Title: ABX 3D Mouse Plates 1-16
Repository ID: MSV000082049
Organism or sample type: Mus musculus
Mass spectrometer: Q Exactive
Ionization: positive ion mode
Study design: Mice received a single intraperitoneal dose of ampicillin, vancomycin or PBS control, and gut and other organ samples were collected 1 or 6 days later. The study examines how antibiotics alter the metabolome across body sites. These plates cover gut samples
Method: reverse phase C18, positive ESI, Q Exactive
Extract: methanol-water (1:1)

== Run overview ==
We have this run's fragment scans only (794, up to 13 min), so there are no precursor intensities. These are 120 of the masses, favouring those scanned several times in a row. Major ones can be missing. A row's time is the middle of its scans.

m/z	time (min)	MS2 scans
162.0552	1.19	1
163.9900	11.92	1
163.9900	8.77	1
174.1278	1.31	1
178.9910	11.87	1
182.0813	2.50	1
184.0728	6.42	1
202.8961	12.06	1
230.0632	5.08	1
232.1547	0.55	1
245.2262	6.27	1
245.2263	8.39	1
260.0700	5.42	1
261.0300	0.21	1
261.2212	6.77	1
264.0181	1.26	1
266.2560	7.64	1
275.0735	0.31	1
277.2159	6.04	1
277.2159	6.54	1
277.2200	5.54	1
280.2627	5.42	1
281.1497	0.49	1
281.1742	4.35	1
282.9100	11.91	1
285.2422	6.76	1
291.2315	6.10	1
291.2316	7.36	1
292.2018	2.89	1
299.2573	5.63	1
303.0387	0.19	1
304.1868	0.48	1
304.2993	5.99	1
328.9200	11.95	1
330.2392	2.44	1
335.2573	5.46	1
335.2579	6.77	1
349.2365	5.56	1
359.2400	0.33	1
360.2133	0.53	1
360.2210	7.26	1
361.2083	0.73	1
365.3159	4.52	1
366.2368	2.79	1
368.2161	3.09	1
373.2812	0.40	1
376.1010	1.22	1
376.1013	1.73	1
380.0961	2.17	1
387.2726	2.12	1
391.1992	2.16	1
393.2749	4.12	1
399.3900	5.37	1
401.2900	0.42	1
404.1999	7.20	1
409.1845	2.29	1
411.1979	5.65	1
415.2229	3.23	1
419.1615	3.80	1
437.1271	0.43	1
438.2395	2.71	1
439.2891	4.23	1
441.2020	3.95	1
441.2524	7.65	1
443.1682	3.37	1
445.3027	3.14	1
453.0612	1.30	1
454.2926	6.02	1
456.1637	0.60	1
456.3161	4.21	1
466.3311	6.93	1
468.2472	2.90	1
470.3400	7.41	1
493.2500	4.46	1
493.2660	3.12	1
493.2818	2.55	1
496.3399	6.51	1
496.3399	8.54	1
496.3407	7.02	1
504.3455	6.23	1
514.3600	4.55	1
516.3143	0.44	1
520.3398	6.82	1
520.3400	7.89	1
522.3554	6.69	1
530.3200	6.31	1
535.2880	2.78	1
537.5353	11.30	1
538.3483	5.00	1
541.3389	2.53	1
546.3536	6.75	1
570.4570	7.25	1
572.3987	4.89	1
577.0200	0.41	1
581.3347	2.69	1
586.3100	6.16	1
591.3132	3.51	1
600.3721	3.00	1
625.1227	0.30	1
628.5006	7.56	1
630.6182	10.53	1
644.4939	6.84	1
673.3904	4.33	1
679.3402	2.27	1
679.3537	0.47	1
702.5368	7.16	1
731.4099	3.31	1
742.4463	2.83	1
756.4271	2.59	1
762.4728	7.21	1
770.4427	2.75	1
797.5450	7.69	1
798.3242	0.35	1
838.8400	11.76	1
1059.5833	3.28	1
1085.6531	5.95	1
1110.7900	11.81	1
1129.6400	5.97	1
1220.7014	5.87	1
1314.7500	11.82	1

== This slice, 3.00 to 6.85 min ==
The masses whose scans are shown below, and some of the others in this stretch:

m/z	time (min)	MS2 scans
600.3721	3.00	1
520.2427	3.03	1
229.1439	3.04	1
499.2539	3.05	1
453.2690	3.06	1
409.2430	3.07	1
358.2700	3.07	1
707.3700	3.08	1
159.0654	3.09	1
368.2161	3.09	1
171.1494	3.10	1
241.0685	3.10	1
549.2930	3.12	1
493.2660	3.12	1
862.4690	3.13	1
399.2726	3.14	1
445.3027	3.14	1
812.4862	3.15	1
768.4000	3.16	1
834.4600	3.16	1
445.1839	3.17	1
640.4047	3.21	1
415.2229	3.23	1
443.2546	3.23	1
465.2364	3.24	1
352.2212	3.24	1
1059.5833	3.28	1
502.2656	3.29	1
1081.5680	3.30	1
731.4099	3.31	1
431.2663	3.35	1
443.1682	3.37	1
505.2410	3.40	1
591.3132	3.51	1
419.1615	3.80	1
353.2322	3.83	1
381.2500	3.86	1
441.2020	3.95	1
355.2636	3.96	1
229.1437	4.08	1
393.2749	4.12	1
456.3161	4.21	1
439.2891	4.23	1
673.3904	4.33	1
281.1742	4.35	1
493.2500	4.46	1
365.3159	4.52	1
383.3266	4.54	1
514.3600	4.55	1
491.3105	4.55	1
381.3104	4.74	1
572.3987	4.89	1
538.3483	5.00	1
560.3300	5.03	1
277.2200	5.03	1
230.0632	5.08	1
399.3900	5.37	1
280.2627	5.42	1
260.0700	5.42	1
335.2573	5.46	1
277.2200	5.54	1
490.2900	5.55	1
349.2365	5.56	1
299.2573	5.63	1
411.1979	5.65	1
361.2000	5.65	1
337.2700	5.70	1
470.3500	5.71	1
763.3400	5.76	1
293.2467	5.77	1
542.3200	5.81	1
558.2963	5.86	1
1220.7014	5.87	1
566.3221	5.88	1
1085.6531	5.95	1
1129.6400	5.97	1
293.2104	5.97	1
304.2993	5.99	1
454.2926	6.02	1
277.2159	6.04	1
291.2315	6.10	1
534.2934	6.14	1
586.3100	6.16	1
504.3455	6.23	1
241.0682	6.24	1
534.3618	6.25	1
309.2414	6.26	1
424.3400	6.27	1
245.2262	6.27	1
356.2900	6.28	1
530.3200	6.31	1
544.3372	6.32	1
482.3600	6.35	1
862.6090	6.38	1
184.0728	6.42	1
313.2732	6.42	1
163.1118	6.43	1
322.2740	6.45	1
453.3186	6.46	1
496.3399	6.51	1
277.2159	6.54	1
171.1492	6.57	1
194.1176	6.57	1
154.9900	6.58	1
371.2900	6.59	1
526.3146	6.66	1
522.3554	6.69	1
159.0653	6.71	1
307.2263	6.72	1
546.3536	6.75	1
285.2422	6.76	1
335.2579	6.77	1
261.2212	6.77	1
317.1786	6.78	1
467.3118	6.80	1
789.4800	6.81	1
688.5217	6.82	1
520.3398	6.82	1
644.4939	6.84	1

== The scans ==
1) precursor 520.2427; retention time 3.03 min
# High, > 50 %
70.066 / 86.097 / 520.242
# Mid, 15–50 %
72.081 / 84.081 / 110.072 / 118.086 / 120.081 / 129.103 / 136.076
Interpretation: Ion formula probably C27H35N3NaO6+.
Annotated peaks:
- 70.066: C4H8N+
- 72.081: C4H10N+
- 84.081: C5H10N+
- 86.097: C5H12N+
- 110.072: C5H8N3+
- 118.086: C5H12NO2+
- 120.081: C8H10N+
- 129.103: C6H13N2O+
- 136.076: C8H10NO+
- 520.242: C27H35N3NaO6+ precursor
Ranked candidates for C27H35N3O6 [M+Na]+:
- 7% COc1cc(C=CC(=O)NCCCN(CCCCN)C(=O)C=Cc2ccc(O)c(OC)c2)ccc1O
- 4% COc1cc(C=CC(=O)NCCCCN(CCCN)C(=O)C=Cc2ccc(O)c(OC)c2)ccc1O
- 4% Di-feruloyl-spermidine, COc1cc(C=CC(=O)NCCCCNCCCNC(=O)C=Cc2ccc(O)c(OC)c2)ccc1O
- 85% other

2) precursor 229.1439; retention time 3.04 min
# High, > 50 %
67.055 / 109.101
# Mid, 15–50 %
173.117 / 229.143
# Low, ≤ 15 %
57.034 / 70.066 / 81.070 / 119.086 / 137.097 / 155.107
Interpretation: Fragments with one fitting formula: 173.117 C9H17O3+, 155.107 C9H15O2+, 137.097 C9H13O+, 109.101 C8H13+, 81.070 C6H9+, 70.066 C4H8N+, 67.055 C5H7+, 57.034 C3H5O+.

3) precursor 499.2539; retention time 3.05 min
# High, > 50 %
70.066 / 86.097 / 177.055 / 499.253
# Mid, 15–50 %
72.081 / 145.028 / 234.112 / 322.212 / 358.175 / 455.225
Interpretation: Ion C24H36N4NaO6+, likely [M+Na]+ of C24H36N4O6; structure open. A better scan would help confirm this.
Annotated peaks:
- 70.066: C4H8N+
- 72.081: C4H10N+
- 86.097: C5H12N+
- 145.028: C9H5O2+
- 177.055: C10H9O3+
- 234.112: C13H16NO3+
- 322.212: C17H28N3O3+
- 358.175: C17H25N3NaO4+
- 455.225: C22H32N4NaO5+ (C2H4O lost)
- 499.253: C24H36N4NaO6+ precursor
Ranked candidates for C24H36N4O6 [M+Na]+:
- 8% CCC(C)C(N)C(=O)NC(C(=O)NC(Cc1ccccc1)C(=O)N1CCCC1C(=O)O)C(C)O (in silico)
- 3% CCC(C)C(NC(=O)C(N)C(C)O)C(=O)NC(Cc1ccccc1)C(=O)N1CCCC1C(=O)O (in silico)
- 89% other

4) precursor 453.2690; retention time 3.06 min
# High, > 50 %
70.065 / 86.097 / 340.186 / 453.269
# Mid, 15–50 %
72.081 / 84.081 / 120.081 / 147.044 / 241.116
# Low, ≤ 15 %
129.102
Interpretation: Ion C20H38N4NaO6+, likely [M+Na]+ of C20H38N4O6; structure open. This ion alone may not settle the call.
Annotated peaks:
- 70.065: C4H8N+
- 72.081: C4H10N+
- 84.081: C5H10N+
- 86.097: C5H12N+
- 120.081: C8H10N+
- 129.102: C6H13N2O+
- 147.044: C9H7O2+
- 241.116: C9H18N2NaO4+
- 340.186: C14H27N3NaO5+
- 453.269: C20H38N4NaO6+ precursor

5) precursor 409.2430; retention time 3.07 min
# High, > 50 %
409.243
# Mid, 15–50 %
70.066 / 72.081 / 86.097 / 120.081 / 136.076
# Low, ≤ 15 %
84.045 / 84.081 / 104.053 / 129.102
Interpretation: Ion formula probably C18H34N4NaO5+. This ion alone may not settle the call.
Annotated peaks:
- 70.066: C4H8N+
- 72.081: C4H10N+
- 84.045: C4H6NO+
- 84.081: C5H10N+
- 86.097: C5H12N+
- 120.081: C8H10N+
- 129.102: C6H13N2O+
- 136.076: C8H10NO+
- 409.243: C18H34N4NaO5+ precursor

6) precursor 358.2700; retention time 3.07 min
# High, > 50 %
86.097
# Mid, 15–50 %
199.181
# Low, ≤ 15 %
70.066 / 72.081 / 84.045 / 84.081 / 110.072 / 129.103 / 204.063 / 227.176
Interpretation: Ion C18H36N3O4+, likely [M+H]+ of C18H35N3O4; structure open.
Annotated peaks:
- 70.066: C4H8N+
- 72.081: C4H10N+
- 86.097: C5H12N+
- 199.181: C11H23N2O+
- 227.176: C12H23N2O2+
Ranked candidates for C18H35N3O4 [M+H]+:
- 15% Leu-leu-leu, CC(C)CC(N)C(=O)NC(CC(C)C)C(=O)NC(CC(C)C)C(=O)O
- 4% Ile-Ile-Ile, CCC(C)C(N)C(=O)NC(C(=O)NC(C(=O)O)C(C)CC)C(C)CC
- 81% other

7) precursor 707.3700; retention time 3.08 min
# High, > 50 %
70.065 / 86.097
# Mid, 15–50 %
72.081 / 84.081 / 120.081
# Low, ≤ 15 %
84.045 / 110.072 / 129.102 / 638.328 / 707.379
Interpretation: Ranked ion formulas (unconfirmed): C31H55N4O14+ 0.09. Fragments with one fitting formula: 129.102 C6H13N2O+, 120.081 C8H10N+, 110.072 C5H8N3+, 86.097 C5H12N+, 84.081 C5H10N+, 84.045 C4H6NO+, 72.081 C4H10N+, 70.065 C4H8N+. Possible markers: 120.081 (phenylalanine immonium), 86.097 (leucine or isoleucine immonium), 84.081 (lysine or pipecolate immonium).

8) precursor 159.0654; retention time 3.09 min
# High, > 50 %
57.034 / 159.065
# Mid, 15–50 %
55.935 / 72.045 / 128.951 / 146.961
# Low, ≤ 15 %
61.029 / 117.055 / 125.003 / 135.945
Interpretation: Ion formula probably C7H11O4+. Possibly formed in the source.
Annotated peaks:
- 57.034: C3H5O+
- 61.029: C2H5O2+ (C5H6O2 lost)
- 117.055: C5H9O3+ (C2H2O lost)
- 159.065: C7H11O4+ precursor

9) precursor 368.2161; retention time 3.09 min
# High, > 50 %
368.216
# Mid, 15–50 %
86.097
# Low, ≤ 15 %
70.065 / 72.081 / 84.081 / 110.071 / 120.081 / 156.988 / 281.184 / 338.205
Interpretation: Fragments with one fitting formula: 120.081 C8H10N+, 110.071 C5H8N3+, 86.097 C5H12N+, 84.081 C5H10N+, 72.081 C4H10N+, 70.065 C4H8N+. Possible markers: 110.071 (histidine immonium), 86.097 (leucine or isoleucine immonium), 84.081 (lysine or pipecolate immonium).

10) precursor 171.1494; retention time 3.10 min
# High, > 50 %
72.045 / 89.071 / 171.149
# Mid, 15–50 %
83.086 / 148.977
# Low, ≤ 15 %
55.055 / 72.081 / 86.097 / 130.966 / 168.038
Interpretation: Ion C9H19N2O+, likely [M+H]+ of C9H18N2O; structure open.
Annotated peaks:
- 55.055: C4H7+
- 72.045: C3H6NO+ (C6H13N lost)
- 72.081: C4H10N+ (C5H9NO lost)
- 83.086: C6H11+ (C3H8N2O lost)
- 86.097: C5H12N+ (C4H7NO lost)
- 89.071: C3H9N2O+ (C6H10 lost)
- 171.149: C9H19N2O+ precursor
Ranked candidates for C9H18N2O [M+H]+:
- 27% 3-Cyclohexyl-1,1-dimethylurea, CN(C)C(=O)NC1CCCCC1
- 73% other

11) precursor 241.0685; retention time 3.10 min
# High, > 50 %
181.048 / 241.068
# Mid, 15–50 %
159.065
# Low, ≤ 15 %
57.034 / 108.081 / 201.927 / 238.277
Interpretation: Likely triacetin, CC(=O)OCC(COC(C)=O)OC(C)=O (C9H14O6, [M+Na]+).
Annotated peaks:
- 159.065: C7H11O4+ (C2H3NaO2 lost)
- 181.048: C7H10NaO4+ (C2H4O2 lost)
- 241.068: C9H14NaO6+ precursor
Ranked candidates for C9H14O6 [M+Na]+:
- 78% triacetin, CC(=O)OCC(COC(C)=O)OC(C)=O
- 22% other

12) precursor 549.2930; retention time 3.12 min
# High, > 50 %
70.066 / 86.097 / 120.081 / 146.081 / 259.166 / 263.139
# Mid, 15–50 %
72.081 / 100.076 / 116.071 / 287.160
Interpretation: Ion formula probably C27H41N4O8+.
Annotated peaks:
- 70.066: C4H8N+
- 72.081: C4H10N+
- 86.097: C5H12N+
- 100.076: C5H10NO+
- 116.071: C5H10NO2+
- 120.081: C8H10N+
- 146.081: C6H12NO3+
- 259.166: C12H23N2O4+
- 263.139: C14H19N2O3+
- 287.160: C13H23N2O5+

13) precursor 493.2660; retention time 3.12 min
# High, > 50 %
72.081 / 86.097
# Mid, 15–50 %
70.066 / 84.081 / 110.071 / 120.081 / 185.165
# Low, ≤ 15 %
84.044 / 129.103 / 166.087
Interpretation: Ion C24H37N4O7+, likely [M+H]+ of C24H36N4O7; structure open. Likely class: Polypeptides.
Annotated peaks:
- 70.066: C4H8N+
- 72.081: C4H10N+
- 84.044: C4H6NO+
- 84.081: C5H10N+
- 86.097: C5H12N+
- 110.071: C5H8N3+
- 120.081: C8H10N+
- 129.103: C6H13N2O+
- 166.087: C9H12NO2+
- 185.165: C10H21N2O+
Ranked candidates for C24H36N4O7 [M+H]+:
- 15% CC(C)CC(NC(=O)C(N)C(C)C)C(=O)NC(CC(=O)O)C(=O)NC(Cc1ccccc1)C(=O)O (in silico)
- 85% other

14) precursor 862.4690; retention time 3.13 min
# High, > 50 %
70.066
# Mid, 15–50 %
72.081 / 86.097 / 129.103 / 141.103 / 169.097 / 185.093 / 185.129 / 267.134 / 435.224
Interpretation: Ion formula probably C40H64N9O12+.
Annotated peaks:
- 70.066: C4H8N+
- 72.081: C4H10N+
- 86.097: C5H12N+
- 129.103: C6H13N2O+
- 141.103: C7H13N2O+
- 169.097: C8H13N2O2+
- 185.093: C8H13N2O3+
- 185.129: C9H17N2O2+
- 267.134: C13H19N2O4+

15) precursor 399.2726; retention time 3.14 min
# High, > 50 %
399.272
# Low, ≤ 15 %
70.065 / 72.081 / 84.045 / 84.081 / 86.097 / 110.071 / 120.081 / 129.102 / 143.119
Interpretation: Fragments with one fitting formula: 129.102 C6H13N2O+, 120.081 C8H10N+, 110.071 C5H8N3+, 86.097 C5H12N+, 84.081 C5H10N+, 84.045 C4H6NO+, 72.081 C4H10N+, 70.065 C4H8N+. Possible markers: 110.071 (histidine immonium), 86.097 (leucine or isoleucine immonium), 84.081 (lysine or pipecolate immonium).

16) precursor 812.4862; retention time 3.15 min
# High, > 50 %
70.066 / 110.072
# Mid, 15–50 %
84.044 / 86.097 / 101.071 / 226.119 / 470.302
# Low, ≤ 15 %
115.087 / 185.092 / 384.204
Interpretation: Fragments with one fitting formula: 115.087 C5H11N2O+, 110.072 C5H8N3+, 101.071 C4H9N2O+, 86.097 C5H12N+, 84.044 C4H6NO+, 70.066 C4H8N+. Possible markers: 110.072 (histidine immonium), 86.097 (leucine or isoleucine immonium), 84.044 (glutamate or glutamine fragment).

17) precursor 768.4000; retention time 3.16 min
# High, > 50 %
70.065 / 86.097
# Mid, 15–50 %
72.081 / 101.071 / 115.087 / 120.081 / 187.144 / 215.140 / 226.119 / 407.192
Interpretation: Fragments with one fitting formula: 120.081 C8H10N+, 115.087 C5H11N2O+, 101.071 C4H9N2O+, 86.097 C5H12N+, 72.081 C4H10N+, 70.065 C4H8N+. Possible markers: 120.081 (phenylalanine immonium), 86.097 (leucine or isoleucine immonium), 70.065 (proline immonium).

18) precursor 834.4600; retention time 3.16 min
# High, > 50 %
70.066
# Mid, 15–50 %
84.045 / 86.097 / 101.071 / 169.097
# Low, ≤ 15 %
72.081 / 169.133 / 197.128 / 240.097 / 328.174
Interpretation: Fragments with one fitting formula: 169.097 C8H13N2O2+, 101.071 C4H9N2O+, 86.097 C5H12N+, 84.045 C4H6NO+, 72.081 C4H10N+, 70.066 C4H8N+. Possible markers: 86.097 (leucine or isoleucine immonium), 84.045 (glutamate or glutamine fragment), 70.066 (proline immonium).

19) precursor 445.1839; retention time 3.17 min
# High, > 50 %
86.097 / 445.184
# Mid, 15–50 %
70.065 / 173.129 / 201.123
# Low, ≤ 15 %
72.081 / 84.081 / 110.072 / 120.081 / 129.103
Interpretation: Fragments with one fitting formula: 173.129 C8H17N2O2+, 129.103 C6H13N2O+, 120.081 C8H10N+, 110.072 C5H8N3+, 86.097 C5H12N+, 84.081 C5H10N+, 72.081 C4H10N+, 70.065 C4H8N+. Possible markers: 86.097 (leucine or isoleucine immonium), 70.065 (proline immonium).

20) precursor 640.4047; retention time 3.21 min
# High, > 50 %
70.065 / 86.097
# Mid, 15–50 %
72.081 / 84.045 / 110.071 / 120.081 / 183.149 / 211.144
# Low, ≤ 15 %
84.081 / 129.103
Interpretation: Ion formula probably C30H54N7O8+.
Annotated peaks:
- 70.065: C4H8N+
- 72.081: C4H10N+
- 84.045: C4H6NO+
- 84.081: C5H10N+
- 86.097: C5H12N+
- 110.071: C5H8N3+
- 120.081: C8H10N+
- 129.103: C6H13N2O+
- 183.149: C10H19N2O+
- 211.144: C11H19N2O2+

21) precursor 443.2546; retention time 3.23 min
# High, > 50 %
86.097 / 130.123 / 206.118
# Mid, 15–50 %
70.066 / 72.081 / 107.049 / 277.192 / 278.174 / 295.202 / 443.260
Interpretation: Ion C25H35N2O5+, likely [M+H]+ of C25H34N2O5; structure open. A better scan would help confirm this.
Annotated peaks:
- 70.066: C4H8N+
- 72.081: C4H10N+
- 86.097: C5H12N+
- 107.049: C7H7O+
- 130.123: C7H16NO+
- 206.118: C12H16NO2+
- 277.192: C16H25N2O2+
- 295.202: C16H27N2O3+
- 443.260: C25H35N2O5+ precursor
Ranked candidates for C25H34N2O5 [M+H]+:
- 13% O=C(CCc1ccc(O)cc1)NCCCN(CCCCO)C(=O)CCc1ccc(O)cc1 (in silico)
- 87% other

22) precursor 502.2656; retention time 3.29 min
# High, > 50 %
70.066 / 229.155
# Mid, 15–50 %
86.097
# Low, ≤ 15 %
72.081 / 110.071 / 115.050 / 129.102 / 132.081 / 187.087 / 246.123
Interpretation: Ion formula C25H36N5O6+; adduct and structure open.
Annotated peaks:
- 70.066: C4H8N+
- 72.081: C4H10N+
- 86.097: C5H12N+
- 115.050: C4H7N2O2+
- 129.102: C6H13N2O+
- 132.081: C9H10N+
- 187.087: C11H11N2O+
- 229.155: C11H21N2O3+
- 246.123: C13H16N3O2+

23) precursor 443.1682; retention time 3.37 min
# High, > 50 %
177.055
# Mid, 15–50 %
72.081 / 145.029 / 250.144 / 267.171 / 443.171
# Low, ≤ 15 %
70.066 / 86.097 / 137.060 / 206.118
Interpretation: Fragments with one fitting formula: 86.097 C5H12N+, 72.081 C4H10N+, 70.066 C4H8N+.

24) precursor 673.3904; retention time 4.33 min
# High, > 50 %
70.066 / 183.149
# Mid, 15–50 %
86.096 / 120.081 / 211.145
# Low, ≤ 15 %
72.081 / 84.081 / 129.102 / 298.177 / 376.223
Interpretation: Ion C34H53N6O8+, likely [M+H]+ of C34H52N6O8; structure open.
Annotated peaks:
- 70.066: C4H8N+
- 72.081: C4H10N+
- 84.081: C5H10N+
- 86.096: C5H12N+
- 120.081: C8H10N+
- 129.102: C6H13N2O+
- 183.149: C10H19N2O+
- 211.145: C11H19N2O2+
- 298.177: C14H24N3O4+
- 376.223: C20H30N3O4+

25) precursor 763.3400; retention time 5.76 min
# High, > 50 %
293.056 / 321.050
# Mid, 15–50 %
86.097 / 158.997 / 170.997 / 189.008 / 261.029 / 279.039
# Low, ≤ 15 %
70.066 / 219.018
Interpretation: Fragments with one fitting formula: 86.097 C5H12N+, 70.066 C4H8N+. Possible markers: 86.097 (leucine or isoleucine immonium).

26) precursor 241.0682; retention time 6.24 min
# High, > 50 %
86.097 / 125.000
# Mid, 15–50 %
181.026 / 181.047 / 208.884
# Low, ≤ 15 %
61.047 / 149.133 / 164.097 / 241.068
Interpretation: Neutral losses: C2H4O2 to 181.047.

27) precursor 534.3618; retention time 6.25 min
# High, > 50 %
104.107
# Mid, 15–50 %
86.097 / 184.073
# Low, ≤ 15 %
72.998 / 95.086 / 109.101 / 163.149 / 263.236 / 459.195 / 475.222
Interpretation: Ranked ion formulas (unconfirmed): C27H52NO9+ 0.13. Fragments with one fitting formula: 104.107 C5H14NO+, 86.097 C5H12N+. Possible markers: 104.107 (choline).

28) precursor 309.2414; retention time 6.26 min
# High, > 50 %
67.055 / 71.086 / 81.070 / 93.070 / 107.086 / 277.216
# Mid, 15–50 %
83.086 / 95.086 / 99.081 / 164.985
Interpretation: A weak lead: FA 18:3;O methyl ester, C19H32O3, [M+H]+.
Annotated peaks:
- 67.055: C5H7+
- 71.086: C5H11+
- 81.070: C6H9+
- 83.086: C6H11+
- 93.070: C7H9+
- 95.086: C7H11+
- 99.081: C6H11O+
- 107.086: C8H11+
- 277.216: C18H29O2+ (CH4O lost)

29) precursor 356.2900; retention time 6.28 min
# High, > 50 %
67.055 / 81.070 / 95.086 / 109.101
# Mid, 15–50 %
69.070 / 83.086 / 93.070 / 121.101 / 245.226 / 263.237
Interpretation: Ranked ion formulas (unconfirmed): C19H38N3O3+ 0.89. If right, neutral C19H37N3O3, [M+H]+. If C19H38N3O3+: peaks explained: 263.237 C18H31O+, 245.226 C18H29+, 121.101 C9H13+, 109.101 C8H13+, 95.086 C7H11+, 93.070 C7H9+, 83.086 C6H11+, 81.070 C6H9+, 69.070 C5H9+, 67.055 C5H7+.

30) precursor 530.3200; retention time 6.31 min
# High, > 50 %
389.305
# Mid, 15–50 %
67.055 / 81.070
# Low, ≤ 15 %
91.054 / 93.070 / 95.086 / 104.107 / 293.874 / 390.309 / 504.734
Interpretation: A weak lead: LPC 17:1 or its isomer PC O-17:1, C25H50NO7P, [M+Na]+. A better scan would help confirm this.
Annotated peaks:
- 67.055: C5H7+
- 81.070: C6H9+
- 91.054: C7H7+
- 93.070: C7H9+
- 95.086: C7H11+
- 104.107: C5H14NO+

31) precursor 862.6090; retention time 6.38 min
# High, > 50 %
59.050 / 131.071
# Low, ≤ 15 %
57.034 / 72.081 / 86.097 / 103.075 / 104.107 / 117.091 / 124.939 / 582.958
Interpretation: Fragments with one fitting formula: 131.071 C6H11O3+, 117.091 C6H13O2+, 104.107 C5H14NO+, 103.075 C5H11O2+, 86.097 C5H12N+, 72.081 C4H10N+, 59.050 C3H7O+, 57.034 C3H5O+.

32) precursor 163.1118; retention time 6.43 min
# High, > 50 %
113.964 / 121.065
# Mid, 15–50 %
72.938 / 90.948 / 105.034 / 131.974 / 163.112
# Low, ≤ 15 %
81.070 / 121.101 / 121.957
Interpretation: Ion formula probably C11H15O+. Some main peaks are unassigned, so the spectrum may be mixed.

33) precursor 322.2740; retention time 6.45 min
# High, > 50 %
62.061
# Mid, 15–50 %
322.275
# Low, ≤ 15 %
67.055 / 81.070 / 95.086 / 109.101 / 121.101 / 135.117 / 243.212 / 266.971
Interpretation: A weak lead: NAE 18:3, C20H35NO2, [M+H]+.
Annotated peaks:
- 62.061: C2H8NO+
- 67.055: C5H7+
- 81.070: C6H9+
- 109.101: C8H13+
- 121.101: C9H13+
- 322.275: C20H36NO2+ precursor

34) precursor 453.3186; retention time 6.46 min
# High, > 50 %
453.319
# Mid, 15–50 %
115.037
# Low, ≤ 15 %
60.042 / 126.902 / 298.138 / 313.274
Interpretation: Ion formula probably C24H46NaO6+.
Annotated peaks:
- 115.037: C3H8NaO3+
- 313.274: C19H37O3+
- 453.319: C24H46NaO6+ precursor
Ranked candidates for C24H46O6 [M+Na]+:
- 14% Sorbitan stearate, CCCCCCCCCCCCCCCCCC(=O)OCC(O)C1OCC(O)C1O
- 86% other

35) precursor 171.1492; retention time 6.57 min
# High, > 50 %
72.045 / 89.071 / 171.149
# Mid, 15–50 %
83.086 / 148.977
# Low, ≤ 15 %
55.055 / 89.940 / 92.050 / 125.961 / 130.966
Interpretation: Tentatively 3-Cyclohexyl-1,1-dimethylurea, CN(C)C(=O)NC1CCCCC1 (C9H18N2O, [M+H]+).
Annotated peaks:
- 55.055: C4H7+
- 72.045: C3H6NO+ (C6H13N lost)
- 83.086: C6H11+ (C3H8N2O lost)
- 89.071: C3H9N2O+ (C6H10 lost)
- 92.050: C6H6N+
- 171.149: C9H19N2O+ precursor
Ranked candidates for C9H18N2O [M+H]+:
- 58% 3-Cyclohexyl-1,1-dimethylurea, CN(C)C(=O)NC1CCCCC1
- 42% other

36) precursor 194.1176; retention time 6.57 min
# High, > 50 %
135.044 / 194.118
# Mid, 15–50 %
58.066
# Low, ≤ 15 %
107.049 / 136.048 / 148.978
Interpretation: Tentatively (4-carboxyphenyl)methyl-trimethylazanium, C[N+](C)(C)Cc1ccc(C(=O)O)cc1 (C11H16NO2, [M]+).
Annotated peaks:
- 58.066: C3H8N+
- 107.049: C7H7O+ (C4H9NO lost)
- 135.044: C8H7O2+ (C3H9N lost)
- 194.118: C11H16NO2+ precursor
Ranked candidates for C11H16NO2 [M]+:
- 58% (4-carboxyphenyl)methyl-trimethylazanium, C[N+](C)(C)Cc1ccc(C(=O)O)cc1
- 6% (3-carboxyphenyl)methyl-trimethylazanium, C[N+](C)(C)Cc1cccc(C(=O)O)c1
- 36% other

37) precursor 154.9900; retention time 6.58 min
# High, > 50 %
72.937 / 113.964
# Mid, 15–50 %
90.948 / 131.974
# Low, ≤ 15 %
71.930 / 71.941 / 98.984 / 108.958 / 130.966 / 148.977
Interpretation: Reads as inorganic or metal-containing ion.

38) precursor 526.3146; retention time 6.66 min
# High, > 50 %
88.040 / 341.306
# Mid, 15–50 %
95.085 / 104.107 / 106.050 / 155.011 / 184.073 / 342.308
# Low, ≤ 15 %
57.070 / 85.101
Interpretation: A weak lead: LPS 18:0, C24H48NO9P, [M+H]+.
Annotated peaks:
- 57.070: C4H9+
- 85.101: C6H13+
- 88.040: C3H6NO2+
- 95.085: C7H11+
- 104.107: C5H14NO+
- 106.050: C3H8NO3+
- 155.011: C3H8O5P+
- 184.073: C5H15NO4P+
- 341.306: C21H41O3+

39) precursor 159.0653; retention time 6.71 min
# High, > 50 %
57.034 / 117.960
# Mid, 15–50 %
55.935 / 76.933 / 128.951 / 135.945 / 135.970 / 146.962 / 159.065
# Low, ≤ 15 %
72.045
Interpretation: Ion C7H11O4+, likely [M+H]+ of C7H10O4; structure open.

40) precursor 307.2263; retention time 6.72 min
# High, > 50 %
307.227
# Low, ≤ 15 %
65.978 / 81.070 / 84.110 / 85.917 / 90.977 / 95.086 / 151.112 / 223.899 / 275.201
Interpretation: Ion formula probably C19H31O3+.

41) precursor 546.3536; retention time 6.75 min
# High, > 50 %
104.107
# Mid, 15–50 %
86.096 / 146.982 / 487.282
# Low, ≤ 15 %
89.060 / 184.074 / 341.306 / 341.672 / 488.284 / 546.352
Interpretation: Ion C26H54NNaO7P+, likely [M+Na]+ of C26H54NO7P; structure open.
Annotated peaks:
- 86.096: C5H12N+
- 104.107: C5H14NO+
- 146.982: C2H5NaO4P+
- 341.306: C21H41O3+
- 487.282: C23H45NaO7P+ (C3H9N lost)
- 546.352: C26H54NNaO7P+ precursor

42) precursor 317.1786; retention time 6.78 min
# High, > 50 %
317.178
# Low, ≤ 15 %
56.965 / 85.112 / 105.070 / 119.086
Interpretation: Ion formula probably C17H25N4S+. A better scan would help confirm this.

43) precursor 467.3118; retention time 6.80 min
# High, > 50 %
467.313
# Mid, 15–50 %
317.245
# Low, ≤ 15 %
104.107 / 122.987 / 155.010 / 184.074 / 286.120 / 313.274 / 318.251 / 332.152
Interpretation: Ion formula probably C28H44NaO4+. A better scan would help confirm this.
Annotated peaks:
- 313.274: C19H37O3+
- 317.245: C19H34NaO2+
- 467.313: C28H44NaO4+ precursor

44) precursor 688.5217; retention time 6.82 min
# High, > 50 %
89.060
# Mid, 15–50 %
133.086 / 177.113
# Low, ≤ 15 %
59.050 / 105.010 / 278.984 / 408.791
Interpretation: [M+NH4]+ of C34H70O12; a weak lead is CCCCCCCCCCCCOCCOCCOCCOCCOCCOCCOCCOCCOCCOCCOCCO or something close to it. Likely class: Organooxygen compounds.
Annotated peaks:
- 59.050: C3H7O+
- 89.060: C4H9O2+
- 133.086: C6H13O3+
- 177.113: C8H17O4+

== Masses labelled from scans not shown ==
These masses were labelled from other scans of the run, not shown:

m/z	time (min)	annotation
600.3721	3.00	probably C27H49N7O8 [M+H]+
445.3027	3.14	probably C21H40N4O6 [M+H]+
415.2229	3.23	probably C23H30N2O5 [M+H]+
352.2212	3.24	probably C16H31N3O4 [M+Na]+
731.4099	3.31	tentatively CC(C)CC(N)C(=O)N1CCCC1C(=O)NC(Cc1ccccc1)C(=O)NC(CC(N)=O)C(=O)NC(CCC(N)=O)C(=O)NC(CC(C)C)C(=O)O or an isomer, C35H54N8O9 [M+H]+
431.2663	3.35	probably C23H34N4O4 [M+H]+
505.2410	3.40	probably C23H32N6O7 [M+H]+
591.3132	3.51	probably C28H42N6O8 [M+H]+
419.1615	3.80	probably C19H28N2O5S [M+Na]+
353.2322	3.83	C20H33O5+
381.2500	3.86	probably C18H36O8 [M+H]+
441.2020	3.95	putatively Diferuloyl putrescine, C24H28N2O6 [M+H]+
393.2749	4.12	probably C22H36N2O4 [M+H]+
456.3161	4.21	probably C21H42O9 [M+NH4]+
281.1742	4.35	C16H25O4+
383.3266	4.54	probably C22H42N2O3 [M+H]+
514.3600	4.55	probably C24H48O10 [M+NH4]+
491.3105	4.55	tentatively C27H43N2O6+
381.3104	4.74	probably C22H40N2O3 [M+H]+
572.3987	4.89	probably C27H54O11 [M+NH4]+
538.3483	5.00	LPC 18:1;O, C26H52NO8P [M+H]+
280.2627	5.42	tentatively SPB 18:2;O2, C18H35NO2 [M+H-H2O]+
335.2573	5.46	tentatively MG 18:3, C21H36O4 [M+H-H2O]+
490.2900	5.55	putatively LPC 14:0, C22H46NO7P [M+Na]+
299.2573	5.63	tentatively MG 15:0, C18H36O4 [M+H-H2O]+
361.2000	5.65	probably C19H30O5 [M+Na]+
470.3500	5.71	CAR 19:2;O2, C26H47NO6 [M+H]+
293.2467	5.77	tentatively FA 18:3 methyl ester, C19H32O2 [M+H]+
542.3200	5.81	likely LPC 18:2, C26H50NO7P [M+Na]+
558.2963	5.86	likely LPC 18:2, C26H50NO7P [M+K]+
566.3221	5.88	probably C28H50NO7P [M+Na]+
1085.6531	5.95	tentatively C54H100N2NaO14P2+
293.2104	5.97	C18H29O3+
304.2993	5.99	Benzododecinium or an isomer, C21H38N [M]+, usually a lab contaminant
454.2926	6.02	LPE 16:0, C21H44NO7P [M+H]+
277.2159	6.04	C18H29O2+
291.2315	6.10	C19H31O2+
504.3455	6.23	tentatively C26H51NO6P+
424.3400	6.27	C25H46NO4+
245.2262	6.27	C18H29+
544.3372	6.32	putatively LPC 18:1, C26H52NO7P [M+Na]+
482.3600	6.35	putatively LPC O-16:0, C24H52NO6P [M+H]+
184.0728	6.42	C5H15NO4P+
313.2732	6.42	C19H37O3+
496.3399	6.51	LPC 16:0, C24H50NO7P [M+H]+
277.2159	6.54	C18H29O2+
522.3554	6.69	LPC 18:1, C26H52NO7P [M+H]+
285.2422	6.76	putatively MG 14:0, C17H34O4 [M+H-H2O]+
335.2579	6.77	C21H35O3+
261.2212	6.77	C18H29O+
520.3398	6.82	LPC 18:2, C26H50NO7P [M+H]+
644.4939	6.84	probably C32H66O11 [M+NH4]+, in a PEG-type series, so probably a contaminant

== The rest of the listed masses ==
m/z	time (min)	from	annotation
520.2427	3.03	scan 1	tentatively C27H35N3NaO6+
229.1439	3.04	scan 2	unknown
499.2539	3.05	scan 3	probably C24H36N4O6 [M+Na]+
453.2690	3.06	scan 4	probably C20H38N4O6 [M+Na]+
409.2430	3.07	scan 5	tentatively C18H34N4NaO5+
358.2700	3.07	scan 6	probably C18H35N3O4 [M+H]+
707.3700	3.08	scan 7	unknown
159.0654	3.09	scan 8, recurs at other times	tentatively C7H11O4+ (perhaps background, or a peak's tail)
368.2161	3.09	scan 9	unknown
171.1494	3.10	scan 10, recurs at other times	probably C9H18N2O [M+H]+ (perhaps background, or a peak's tail)
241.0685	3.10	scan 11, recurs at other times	likely triacetin, C9H14O6 [M+Na]+ (perhaps background, or a peak's tail)
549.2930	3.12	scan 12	tentatively C27H41N4O8+
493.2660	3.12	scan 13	probably C24H36N4O7 [M+H]+
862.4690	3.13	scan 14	tentatively C40H64N9O12+
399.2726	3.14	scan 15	unknown
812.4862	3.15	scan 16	unknown
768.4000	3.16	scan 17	unknown
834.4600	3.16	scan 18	unknown
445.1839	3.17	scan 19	unknown
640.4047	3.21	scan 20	tentatively C30H54N7O8+
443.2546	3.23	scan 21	probably C25H34N2O5 [M+H]+
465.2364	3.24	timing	probably [M+Na]+ of the molecule that gives 443.2546 (C25H34N2O5)
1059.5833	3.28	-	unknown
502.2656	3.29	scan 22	C25H36N5O6+
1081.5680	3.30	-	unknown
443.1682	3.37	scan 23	unknown
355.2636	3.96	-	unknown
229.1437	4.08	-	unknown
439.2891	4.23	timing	probably [M+H]+ of the molecule that gives 456.3161 (C21H42O9)
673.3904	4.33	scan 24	probably C34H52N6O8 [M+H]+
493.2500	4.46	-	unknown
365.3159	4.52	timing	probably [M+H-H2O]+ of the molecule that gives 383.3266 (C22H42N2O3)
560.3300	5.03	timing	probably [M+Na]+ of the molecule that gives 538.3483 (LPC 18:1;O)
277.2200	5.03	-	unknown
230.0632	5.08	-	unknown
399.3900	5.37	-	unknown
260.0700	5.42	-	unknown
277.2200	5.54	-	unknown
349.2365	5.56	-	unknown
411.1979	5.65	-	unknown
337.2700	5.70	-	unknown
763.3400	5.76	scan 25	unknown
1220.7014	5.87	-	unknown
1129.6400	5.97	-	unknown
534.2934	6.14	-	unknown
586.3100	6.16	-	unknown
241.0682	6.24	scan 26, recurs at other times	unknown (perhaps background, or a peak's tail)
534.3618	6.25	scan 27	unknown
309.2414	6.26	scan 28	tentatively FA 18:3;O methyl ester, C19H32O3 [M+H]+
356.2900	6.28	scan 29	unknown
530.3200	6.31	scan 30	tentatively LPC 17:1 or its isomer PC O-17:1, C25H50NO7P [M+Na]+
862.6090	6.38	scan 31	unknown
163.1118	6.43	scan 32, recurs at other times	tentatively C11H15O+ (the spectrum may be mixed) (perhaps background, or a peak's tail)
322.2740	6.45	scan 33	tentatively NAE 18:3, C20H35NO2 [M+H]+
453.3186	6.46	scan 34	tentatively C24H46NaO6+
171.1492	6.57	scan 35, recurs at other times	tentatively 3-Cyclohexyl-1,1-dimethylurea, C9H18N2O [M+H]+ (perhaps background, or a peak's tail)
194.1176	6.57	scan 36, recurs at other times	tentatively (4-carboxyphenyl)methyl-trimethylazanium, C11H16NO2 [M]+, usually a lab contaminant (perhaps background, or a peak's tail)
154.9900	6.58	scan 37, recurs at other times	probably an inorganic or metal-containing ion (perhaps background, or a peak's tail)
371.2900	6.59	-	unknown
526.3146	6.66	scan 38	tentatively LPS 18:0, C24H48NO9P [M+H]+
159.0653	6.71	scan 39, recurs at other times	probably C7H10O4 [M+H]+ (perhaps background, or a peak's tail)
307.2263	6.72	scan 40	tentatively C19H31O3+
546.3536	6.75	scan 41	probably C26H54NO7P [M+Na]+
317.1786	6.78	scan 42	tentatively C17H25N4S+
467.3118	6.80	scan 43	tentatively C28H44NaO4+
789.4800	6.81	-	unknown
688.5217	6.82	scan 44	tentatively CCCCCCCCCCCCOCCOCCOCCOCCOCCOCCOCCOCCOCCOCCOCCO or an isomer, C34H70O12 [M+NH4]+, usually a lab contaminant

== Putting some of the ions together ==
- At 3.23 min, 2 masses probably come from one molecule, C25H34N2O5: 443.2546 [M+H]+ and 465.2364 [M+Na]+.
- At 4.21 min, 2 masses probably come from one molecule, C21H42O9: 456.3161 [M+NH4]+ and 439.2891 [M+H]+.
- At 4.54 min, 2 masses probably come from one molecule, C22H42N2O3: 383.3266 [M+H]+ and 365.3159 [M+H-H2O]+.
- At 5.00 min, 2 masses probably come from one molecule, LPC 18:1;O (C26H52NO8P): 538.3483 [M+H]+ and 560.3300 [M+Na]+.